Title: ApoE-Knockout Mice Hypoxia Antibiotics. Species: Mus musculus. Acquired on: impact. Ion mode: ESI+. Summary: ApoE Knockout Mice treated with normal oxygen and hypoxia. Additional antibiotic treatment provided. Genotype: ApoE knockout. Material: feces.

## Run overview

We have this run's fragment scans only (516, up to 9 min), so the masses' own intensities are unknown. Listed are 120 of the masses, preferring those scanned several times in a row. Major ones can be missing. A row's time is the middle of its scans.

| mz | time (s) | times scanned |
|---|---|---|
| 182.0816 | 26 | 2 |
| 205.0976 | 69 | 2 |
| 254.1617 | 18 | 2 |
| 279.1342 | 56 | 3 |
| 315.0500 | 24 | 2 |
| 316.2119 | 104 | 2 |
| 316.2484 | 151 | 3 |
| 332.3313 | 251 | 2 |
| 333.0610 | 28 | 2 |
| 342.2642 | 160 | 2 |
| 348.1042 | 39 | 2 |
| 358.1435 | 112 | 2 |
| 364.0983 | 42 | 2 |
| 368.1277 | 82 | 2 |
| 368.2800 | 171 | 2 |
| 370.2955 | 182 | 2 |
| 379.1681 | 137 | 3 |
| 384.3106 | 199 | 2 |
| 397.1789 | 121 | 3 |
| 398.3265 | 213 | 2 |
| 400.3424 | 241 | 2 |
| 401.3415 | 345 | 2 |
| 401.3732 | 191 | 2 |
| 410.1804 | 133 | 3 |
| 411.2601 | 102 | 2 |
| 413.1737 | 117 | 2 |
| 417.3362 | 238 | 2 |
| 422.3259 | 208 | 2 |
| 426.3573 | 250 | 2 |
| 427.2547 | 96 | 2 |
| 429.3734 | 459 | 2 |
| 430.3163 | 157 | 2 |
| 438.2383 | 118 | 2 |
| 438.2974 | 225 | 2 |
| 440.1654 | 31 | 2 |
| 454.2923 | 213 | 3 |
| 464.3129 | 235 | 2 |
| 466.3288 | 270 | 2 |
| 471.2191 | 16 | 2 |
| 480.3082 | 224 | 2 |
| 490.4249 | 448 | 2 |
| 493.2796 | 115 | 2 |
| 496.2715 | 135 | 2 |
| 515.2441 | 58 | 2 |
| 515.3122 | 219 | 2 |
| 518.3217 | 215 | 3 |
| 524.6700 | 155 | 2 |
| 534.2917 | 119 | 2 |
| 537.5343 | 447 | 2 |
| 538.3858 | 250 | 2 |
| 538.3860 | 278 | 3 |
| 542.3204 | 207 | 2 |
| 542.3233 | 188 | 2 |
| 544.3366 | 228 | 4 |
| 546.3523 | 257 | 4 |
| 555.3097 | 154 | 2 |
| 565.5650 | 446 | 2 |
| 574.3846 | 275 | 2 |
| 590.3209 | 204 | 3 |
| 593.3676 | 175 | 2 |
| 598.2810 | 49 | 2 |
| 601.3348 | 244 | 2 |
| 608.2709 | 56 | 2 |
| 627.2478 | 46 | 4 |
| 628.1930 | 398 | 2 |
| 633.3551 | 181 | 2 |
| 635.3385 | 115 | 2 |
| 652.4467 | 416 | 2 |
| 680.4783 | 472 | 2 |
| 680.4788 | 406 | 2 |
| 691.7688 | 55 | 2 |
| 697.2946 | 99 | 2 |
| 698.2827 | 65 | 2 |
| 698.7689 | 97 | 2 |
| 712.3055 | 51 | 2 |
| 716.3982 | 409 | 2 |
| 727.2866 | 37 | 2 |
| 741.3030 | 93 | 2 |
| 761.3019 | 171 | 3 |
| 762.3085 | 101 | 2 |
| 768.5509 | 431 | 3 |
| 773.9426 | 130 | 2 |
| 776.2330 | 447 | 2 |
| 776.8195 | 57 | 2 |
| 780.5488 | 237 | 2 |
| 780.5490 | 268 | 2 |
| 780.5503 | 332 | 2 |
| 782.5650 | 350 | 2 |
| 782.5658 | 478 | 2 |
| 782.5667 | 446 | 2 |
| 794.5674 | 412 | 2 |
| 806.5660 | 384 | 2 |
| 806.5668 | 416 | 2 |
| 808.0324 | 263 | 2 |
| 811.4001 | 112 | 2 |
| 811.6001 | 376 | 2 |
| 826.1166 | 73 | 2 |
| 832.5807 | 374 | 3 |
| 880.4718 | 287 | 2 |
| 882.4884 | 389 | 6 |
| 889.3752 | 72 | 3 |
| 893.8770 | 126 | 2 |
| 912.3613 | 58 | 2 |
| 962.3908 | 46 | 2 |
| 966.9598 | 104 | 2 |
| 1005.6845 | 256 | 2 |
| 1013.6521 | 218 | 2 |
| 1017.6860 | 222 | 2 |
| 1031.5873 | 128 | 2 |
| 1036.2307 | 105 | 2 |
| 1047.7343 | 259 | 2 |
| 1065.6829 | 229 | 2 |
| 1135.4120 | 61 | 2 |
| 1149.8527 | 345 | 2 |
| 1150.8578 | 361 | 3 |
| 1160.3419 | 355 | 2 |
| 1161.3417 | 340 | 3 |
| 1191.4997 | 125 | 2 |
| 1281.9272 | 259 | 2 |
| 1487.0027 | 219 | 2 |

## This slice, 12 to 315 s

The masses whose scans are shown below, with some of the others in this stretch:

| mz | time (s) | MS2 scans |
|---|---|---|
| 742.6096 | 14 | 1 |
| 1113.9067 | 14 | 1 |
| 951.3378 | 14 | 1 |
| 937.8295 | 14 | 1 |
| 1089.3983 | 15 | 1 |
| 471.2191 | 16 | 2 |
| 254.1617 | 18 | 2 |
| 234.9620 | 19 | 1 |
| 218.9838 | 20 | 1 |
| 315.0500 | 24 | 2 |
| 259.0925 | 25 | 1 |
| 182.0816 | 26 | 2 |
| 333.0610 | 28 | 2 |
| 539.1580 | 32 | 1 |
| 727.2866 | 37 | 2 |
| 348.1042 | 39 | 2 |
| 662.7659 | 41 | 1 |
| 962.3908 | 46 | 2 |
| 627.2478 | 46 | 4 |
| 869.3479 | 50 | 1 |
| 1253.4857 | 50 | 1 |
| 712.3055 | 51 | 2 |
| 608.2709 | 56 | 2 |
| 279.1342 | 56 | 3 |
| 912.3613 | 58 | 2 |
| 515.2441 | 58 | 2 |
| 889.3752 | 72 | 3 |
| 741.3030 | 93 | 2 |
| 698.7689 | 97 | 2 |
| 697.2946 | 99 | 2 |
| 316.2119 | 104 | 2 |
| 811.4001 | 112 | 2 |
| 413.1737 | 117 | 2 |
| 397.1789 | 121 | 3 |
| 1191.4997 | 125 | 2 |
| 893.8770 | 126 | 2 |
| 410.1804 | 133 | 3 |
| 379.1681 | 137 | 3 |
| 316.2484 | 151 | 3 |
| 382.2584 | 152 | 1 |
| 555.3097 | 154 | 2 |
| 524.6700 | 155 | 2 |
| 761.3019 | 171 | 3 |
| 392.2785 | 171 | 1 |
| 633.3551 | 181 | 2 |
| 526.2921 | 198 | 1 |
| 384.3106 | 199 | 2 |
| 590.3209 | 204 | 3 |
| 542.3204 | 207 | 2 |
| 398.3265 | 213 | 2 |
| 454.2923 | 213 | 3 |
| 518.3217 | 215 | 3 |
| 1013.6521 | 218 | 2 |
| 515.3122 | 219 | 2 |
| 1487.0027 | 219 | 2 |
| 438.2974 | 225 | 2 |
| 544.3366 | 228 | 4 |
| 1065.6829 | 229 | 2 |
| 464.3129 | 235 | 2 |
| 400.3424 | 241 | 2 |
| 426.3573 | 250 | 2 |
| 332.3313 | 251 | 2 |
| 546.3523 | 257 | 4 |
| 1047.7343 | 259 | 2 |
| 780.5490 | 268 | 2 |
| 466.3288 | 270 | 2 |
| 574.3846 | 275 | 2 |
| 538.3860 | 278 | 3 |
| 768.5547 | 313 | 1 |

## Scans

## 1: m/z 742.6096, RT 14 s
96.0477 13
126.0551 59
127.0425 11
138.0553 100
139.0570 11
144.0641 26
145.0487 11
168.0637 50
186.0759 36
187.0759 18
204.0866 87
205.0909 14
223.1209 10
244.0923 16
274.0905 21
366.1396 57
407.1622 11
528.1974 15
Fragments with one fitting formula: 138.0553 C7H8NO2+, 126.0551 C6H8NO2+. No formula scored well. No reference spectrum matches.

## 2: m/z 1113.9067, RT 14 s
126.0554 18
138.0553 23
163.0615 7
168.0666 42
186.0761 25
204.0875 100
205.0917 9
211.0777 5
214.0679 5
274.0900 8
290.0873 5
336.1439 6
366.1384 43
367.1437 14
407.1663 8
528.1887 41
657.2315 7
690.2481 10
Fragments with one fitting formula: 138.0553 C7H8NO2+, 126.0554 C6H8NO2+. No formula scored well. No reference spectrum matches.

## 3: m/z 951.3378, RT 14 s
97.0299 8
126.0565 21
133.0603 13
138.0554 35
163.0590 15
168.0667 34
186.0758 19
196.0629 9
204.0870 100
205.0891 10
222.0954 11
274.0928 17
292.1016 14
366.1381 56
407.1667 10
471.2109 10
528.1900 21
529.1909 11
Best ion formula, uncertain: C35H59N4O26+. Class: Organooxygen compounds.
Peaks: m/z 529.1909 C24H33O13+; m/z 407.1667 C16H27N2O10+; m/z 274.0928 C11H16NO7+; m/z 204.0870 C8H14NO5+; m/z 186.0758 C8H12NO4+; m/z 138.0554 C7H8NO2+; m/z 133.0603 C4H9N2O3+

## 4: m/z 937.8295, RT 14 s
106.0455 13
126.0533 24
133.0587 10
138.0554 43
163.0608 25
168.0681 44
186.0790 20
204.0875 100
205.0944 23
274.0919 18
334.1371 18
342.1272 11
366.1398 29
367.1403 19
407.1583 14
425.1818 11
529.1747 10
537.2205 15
Fragments with one fitting formula: 138.0554 C7H8NO2+. No formula scored well. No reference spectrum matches.

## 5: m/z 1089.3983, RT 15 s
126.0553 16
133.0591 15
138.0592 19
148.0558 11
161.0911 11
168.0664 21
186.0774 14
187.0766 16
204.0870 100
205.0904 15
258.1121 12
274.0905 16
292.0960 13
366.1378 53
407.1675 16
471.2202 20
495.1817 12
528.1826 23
Fragments with one fitting formula: 168.0664 C8H10NO3+, 126.0553 C6H8NO2+. No formula scored well. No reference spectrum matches.

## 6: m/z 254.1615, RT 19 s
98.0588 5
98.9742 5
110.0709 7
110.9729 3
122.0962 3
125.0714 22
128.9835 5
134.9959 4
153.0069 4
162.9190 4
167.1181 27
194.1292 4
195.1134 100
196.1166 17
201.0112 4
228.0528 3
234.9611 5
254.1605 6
Tentatively Verpacamide A, NC(N)=NCCCC1NC(=O)C2CCCN2C1=O or a related isomer (C11H19N5O2, [M+H]+).
Peaks: m/z 254.1605 C11H20N5O2+ precursor; m/z 195.1134 C10H15N2O2+; m/z 194.1292 C10H16N3O+; m/z 167.1181 C9H15N2O+; m/z 125.0714 C6H9N2O+; m/z 110.0709 C5H8N3+

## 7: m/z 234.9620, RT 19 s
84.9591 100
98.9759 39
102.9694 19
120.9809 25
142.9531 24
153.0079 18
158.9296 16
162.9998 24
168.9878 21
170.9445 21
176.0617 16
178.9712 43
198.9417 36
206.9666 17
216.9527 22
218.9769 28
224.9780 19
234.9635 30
Likely inorganic or metal-containing ion.

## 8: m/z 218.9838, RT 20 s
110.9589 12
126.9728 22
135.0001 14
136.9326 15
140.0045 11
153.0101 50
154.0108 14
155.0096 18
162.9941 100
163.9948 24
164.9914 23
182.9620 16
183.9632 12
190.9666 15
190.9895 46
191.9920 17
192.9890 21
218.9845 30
Best ion formula, uncertain: C11H4ClO3+. Much of the strong signal is not assigned to this ion.

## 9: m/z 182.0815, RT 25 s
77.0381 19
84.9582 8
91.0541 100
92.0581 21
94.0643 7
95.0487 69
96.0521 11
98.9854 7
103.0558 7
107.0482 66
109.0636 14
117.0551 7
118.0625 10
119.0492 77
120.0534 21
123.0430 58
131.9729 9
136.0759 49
Likely Tyrosine, NC(Cc1ccc(O)cc1)C(=O)O (C9H11NO3, [M+H]+). Class: Carboxylic acids and derivatives. This scan alone may not settle the call.
Chance of each structure for C9H11NO3 [M+H]+: Tyrosine, NC(Cc1ccc(O)cc1)C(=O)O 0.84; not listed 0.16
Peaks: m/z 136.0759 C8H10NO+ tyrosine immonium; m/z 119.0492 C8H7O+; m/z 117.0551 C5H9O3+; m/z 95.0487 C6H7O+ from *c1ccc(O)cc1; m/z 94.0643 C6H8N+; m/z 91.0541 C7H7+ benzyl/tropylium; m/z 77.0381 C6H5+ phenyl

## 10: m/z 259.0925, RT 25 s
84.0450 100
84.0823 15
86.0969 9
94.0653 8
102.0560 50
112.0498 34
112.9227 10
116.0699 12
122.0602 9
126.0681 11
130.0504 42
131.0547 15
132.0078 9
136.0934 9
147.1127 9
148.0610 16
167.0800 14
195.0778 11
Best ion formula, uncertain: C10H15N2O6+.
Peaks: m/z 148.0610 C5H10NO4+; m/z 130.0504 C5H8NO3+; m/z 122.0602 C7H8NO+; m/z 116.0699 C5H10NO2+; m/z 102.0560 C4H8NO2+; m/z 94.0653 C6H8N+; m/z 86.0969 C5H12N+; m/z 84.0450 C4H6NO+

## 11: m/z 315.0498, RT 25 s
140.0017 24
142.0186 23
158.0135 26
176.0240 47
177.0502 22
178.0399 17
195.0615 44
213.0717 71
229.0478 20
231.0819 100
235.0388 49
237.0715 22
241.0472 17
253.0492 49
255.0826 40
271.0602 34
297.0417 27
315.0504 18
Composition C16H11O7+; not identified further. This scan alone may not settle the call. Much of the strong signal is not assigned to this ion.

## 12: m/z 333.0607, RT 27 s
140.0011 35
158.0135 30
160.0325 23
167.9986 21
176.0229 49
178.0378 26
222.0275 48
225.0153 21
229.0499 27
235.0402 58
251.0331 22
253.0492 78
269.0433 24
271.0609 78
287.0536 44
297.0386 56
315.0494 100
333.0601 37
No formula scored well. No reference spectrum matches.

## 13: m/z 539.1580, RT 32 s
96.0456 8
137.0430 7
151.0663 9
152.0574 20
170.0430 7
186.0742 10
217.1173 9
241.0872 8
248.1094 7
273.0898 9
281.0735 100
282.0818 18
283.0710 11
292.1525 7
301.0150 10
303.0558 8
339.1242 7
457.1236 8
Composition C20H28N4NaO12+; not identified further. Another ion of the same compound would help confirm this.
Peaks: m/z 301.0150 C6H9N2O12+; m/z 292.1525 C14H23NNaO4+; m/z 283.0710 C15H11N2O4+; m/z 282.0818 C9H16NO9+; m/z 241.0872 C15H13O3+; m/z 186.0742 C6H13NNaO4+; m/z 170.0430 C5H9NNaO4+; m/z 152.0574 C7H8N2O2+•

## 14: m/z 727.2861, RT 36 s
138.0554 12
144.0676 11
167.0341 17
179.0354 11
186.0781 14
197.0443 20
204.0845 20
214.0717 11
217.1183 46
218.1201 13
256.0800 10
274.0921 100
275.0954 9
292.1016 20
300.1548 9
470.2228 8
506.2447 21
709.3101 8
Fragments with one fitting formula: 138.0554 C7H8NO2+. Candidate ion formulas, none certain: C28H47N4O18+, score 0.14. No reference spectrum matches.

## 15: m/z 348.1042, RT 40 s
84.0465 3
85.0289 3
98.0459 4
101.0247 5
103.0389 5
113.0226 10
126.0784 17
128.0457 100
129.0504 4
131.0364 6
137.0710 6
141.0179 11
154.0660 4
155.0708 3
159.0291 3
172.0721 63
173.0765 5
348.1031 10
Likely Cc1ncc([N+](=O)[O-])n1CCOC1OC(C(=O)O)C(O)C(O)C1O or a close isomer (C12H17N3O9, [M+H]+). Class: Organooxygen compounds.
Peaks: m/z 348.1031 C12H18N3O9+ precursor; m/z 172.0721 C6H10N3O3+; m/z 154.0660 C11H8N+; m/z 141.0179 C6H5O4+; m/z 137.0710 C7H9N2O+; m/z 128.0457 C4H6N3O2+; m/z 113.0226 C5H5O3+; m/z 103.0389 C4H7O3+

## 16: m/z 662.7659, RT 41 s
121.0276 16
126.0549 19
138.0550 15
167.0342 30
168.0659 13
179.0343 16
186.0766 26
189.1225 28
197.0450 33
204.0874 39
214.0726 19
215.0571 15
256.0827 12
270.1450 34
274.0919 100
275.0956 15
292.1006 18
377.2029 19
Fragments with one fitting formula: 168.0659 C8H10NO3+, 138.0550 C7H8NO2+, 126.0549 C6H8NO2+. No formula scored well. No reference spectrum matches.

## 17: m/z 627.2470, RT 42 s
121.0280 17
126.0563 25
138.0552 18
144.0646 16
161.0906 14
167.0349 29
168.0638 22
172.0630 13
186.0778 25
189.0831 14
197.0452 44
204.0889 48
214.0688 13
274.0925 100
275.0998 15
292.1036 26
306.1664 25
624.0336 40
Fragments with one fitting formula: 138.0552 C7H8NO2+. No formula scored well. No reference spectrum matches.

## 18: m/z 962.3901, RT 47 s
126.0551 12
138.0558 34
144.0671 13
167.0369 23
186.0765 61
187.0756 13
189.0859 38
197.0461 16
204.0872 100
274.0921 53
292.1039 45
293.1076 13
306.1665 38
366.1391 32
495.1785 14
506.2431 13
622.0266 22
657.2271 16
Fragments with one fitting formula: 138.0558 C7H8NO2+, 126.0551 C6H8NO2+. No formula scored well. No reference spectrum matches.

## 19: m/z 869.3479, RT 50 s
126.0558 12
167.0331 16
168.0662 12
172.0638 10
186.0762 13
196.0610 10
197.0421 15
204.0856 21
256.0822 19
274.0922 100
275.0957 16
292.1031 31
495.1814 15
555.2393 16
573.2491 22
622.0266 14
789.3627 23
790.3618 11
Fragments with one fitting formula: 168.0662 C8H10NO3+, 126.0558 C6H8NO2+. No formula scored well. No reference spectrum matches.

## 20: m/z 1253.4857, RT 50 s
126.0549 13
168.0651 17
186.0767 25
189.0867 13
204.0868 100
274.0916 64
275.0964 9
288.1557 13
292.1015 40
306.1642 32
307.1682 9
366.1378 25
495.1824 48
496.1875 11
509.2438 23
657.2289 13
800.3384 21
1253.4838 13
Fragments with one fitting formula: 126.0549 C6H8NO2+. No formula scored well. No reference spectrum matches.

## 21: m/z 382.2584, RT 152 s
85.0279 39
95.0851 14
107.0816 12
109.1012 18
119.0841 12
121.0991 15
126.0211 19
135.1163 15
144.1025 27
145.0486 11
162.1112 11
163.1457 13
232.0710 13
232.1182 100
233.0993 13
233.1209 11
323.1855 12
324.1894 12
Composition C21H36NO5+; not identified further.
Peaks: m/z 323.1855 C18H27O5+; m/z 232.1182 C10H18NO5+; m/z 144.1025 C7H14NO2+; m/z 135.1163 C10H15+; m/z 109.1012 C8H13+; m/z 95.0851 C7H11+; m/z 85.0279 C4H5O2+

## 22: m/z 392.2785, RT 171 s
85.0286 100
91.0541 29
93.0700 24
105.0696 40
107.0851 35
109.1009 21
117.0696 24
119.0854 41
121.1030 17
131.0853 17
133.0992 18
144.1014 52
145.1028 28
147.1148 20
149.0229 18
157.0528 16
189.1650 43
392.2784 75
Composition C23H38NO4+; not identified further.
Peaks: m/z 392.2784 C23H38NO4+ precursor; m/z 157.0528 C10H7NO+•; m/z 149.0229 C8H5O3+; m/z 144.1014 C7H14NO2+; m/z 131.0853 C10H11+; m/z 119.0854 C9H11+; m/z 117.0696 C9H9+; m/z 109.1009 C8H13+; m/z 107.0851 C8H11+; m/z 105.0696 C8H9+; m/z 93.0700 C7H9+; m/z 91.0541 C7H7+; m/z 85.0286 C4H5O2+

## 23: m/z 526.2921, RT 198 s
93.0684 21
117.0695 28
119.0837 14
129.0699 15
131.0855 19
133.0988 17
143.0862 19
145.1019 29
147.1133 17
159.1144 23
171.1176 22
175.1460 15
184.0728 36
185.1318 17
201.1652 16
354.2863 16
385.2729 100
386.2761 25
Composition C27H45NO7P+; not identified further.
Peaks: m/z 385.2729 C25H37O3+; m/z 185.1318 C14H17+; m/z 184.0728 C5H15NO4P+; m/z 171.1176 C13H15+; m/z 145.1019 C11H13+; m/z 143.0862 C11H11+; m/z 131.0855 C10H11+; m/z 129.0699 C10H9+; m/z 117.0695 C9H9+

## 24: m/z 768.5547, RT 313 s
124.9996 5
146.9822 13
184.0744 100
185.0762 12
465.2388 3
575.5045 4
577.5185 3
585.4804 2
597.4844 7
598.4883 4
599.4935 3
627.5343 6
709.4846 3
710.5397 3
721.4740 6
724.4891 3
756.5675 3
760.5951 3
Composition C43H79NO8P+; not identified further.
Peaks: m/z 627.5343 C41H71O4+; m/z 597.4844 C32H70O7P+; m/z 575.5045 C37H67O4+; m/z 184.0744 C5H15NO4P+; m/z 124.9996 C2H6O4P+

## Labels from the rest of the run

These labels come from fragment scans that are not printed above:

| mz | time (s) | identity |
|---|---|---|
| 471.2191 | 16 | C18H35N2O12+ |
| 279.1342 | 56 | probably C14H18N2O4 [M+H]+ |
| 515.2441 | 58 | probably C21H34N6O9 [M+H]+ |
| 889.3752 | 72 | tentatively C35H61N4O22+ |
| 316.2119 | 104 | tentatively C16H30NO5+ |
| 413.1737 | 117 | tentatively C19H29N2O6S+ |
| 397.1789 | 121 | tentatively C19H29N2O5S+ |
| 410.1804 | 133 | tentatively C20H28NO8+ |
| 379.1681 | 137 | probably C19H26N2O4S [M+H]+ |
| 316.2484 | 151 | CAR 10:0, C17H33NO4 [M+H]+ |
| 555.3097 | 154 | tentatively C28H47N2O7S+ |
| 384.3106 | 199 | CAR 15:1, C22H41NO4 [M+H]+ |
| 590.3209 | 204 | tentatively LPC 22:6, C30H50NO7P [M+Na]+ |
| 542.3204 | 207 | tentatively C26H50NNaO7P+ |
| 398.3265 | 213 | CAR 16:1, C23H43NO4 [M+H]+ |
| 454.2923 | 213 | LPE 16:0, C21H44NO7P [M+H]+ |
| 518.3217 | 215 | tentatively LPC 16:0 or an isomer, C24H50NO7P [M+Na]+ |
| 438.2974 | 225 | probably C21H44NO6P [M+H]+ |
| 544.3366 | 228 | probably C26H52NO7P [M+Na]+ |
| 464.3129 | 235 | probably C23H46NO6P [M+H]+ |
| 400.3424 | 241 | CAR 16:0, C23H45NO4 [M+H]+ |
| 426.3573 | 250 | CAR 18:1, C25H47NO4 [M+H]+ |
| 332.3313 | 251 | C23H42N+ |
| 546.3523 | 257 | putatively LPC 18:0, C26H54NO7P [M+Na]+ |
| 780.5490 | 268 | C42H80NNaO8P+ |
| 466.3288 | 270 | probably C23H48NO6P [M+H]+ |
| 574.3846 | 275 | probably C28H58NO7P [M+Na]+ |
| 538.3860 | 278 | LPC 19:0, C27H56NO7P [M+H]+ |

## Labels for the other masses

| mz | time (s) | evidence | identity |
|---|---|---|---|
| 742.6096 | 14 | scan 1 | unknown |
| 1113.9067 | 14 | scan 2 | unknown |
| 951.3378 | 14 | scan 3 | tentatively C35H59N4O26+ |
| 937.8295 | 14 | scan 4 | unknown |
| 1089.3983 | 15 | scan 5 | unknown |
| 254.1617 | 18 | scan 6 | tentatively Verpacamide A or an isomer, C11H19N5O2 [M+H]+ |
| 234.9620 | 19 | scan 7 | probably an inorganic or metal-containing ion |
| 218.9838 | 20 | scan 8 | tentatively C11H4ClO3+ (the spectrum may be mixed) |
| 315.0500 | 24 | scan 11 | probably C16H11O7+ (the spectrum may be mixed) |
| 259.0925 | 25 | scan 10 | tentatively C10H15N2O6+ |
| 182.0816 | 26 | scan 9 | likely Tyrosine, C9H11NO3 [M+H]+ |
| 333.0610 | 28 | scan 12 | unknown |
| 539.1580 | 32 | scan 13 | probably C20H28N4NaO12+ |
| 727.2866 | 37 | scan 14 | unknown |
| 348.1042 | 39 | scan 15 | likely Cc1ncc([N+](=O)[O-])n1CCOC1OC(C(=O)O)C(O)C(O)C1O or an isomer, C12H17N3O9 [M+H]+ |
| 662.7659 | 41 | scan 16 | unknown |
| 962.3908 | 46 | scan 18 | unknown |
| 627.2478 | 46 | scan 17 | unknown |
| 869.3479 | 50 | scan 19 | unknown |
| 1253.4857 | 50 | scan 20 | unknown |
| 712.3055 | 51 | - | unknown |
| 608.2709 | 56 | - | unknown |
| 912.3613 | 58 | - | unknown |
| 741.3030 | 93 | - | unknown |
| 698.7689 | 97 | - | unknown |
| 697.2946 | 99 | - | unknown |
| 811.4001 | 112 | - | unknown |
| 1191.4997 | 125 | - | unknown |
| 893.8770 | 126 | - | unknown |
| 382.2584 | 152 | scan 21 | C21H36NO5+ |
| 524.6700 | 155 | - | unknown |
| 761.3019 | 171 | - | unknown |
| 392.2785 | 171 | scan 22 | C23H38NO4+ |
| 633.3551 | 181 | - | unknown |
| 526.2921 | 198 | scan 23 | C27H45NO7P+ |
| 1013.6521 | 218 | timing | probably [2M+Na]+ of the molecule that gives 518.3217 (tentatively LPC 16:0 or an isomer) |
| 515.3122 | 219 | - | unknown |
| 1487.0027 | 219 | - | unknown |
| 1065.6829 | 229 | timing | probably [2M+Na]+ of the molecule that gives 544.3366 (C26H52NO7P) |
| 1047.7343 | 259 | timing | probably [2M+H]+ of the molecule that gives 546.3523 (putatively LPC 18:0) |
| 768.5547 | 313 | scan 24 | C43H79NO8P+ |

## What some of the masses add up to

- At 215 s, 2 masses probably come from one molecule, tentatively LPC 16:0 or an isomer (C24H50NO7P): 518.3217 [M+Na]+ and 1013.6521 [2M+Na]+.
- At 228 s, 2 masses probably come from one molecule, C26H52NO7P: 544.3366 [M+Na]+ and 1065.6829 [2M+Na]+.
- At 257 s, 2 masses probably come from one molecule, putatively LPC 18:0 (C26H54NO7P): 546.3523 [M+Na]+ and 1047.7343 [2M+H]+.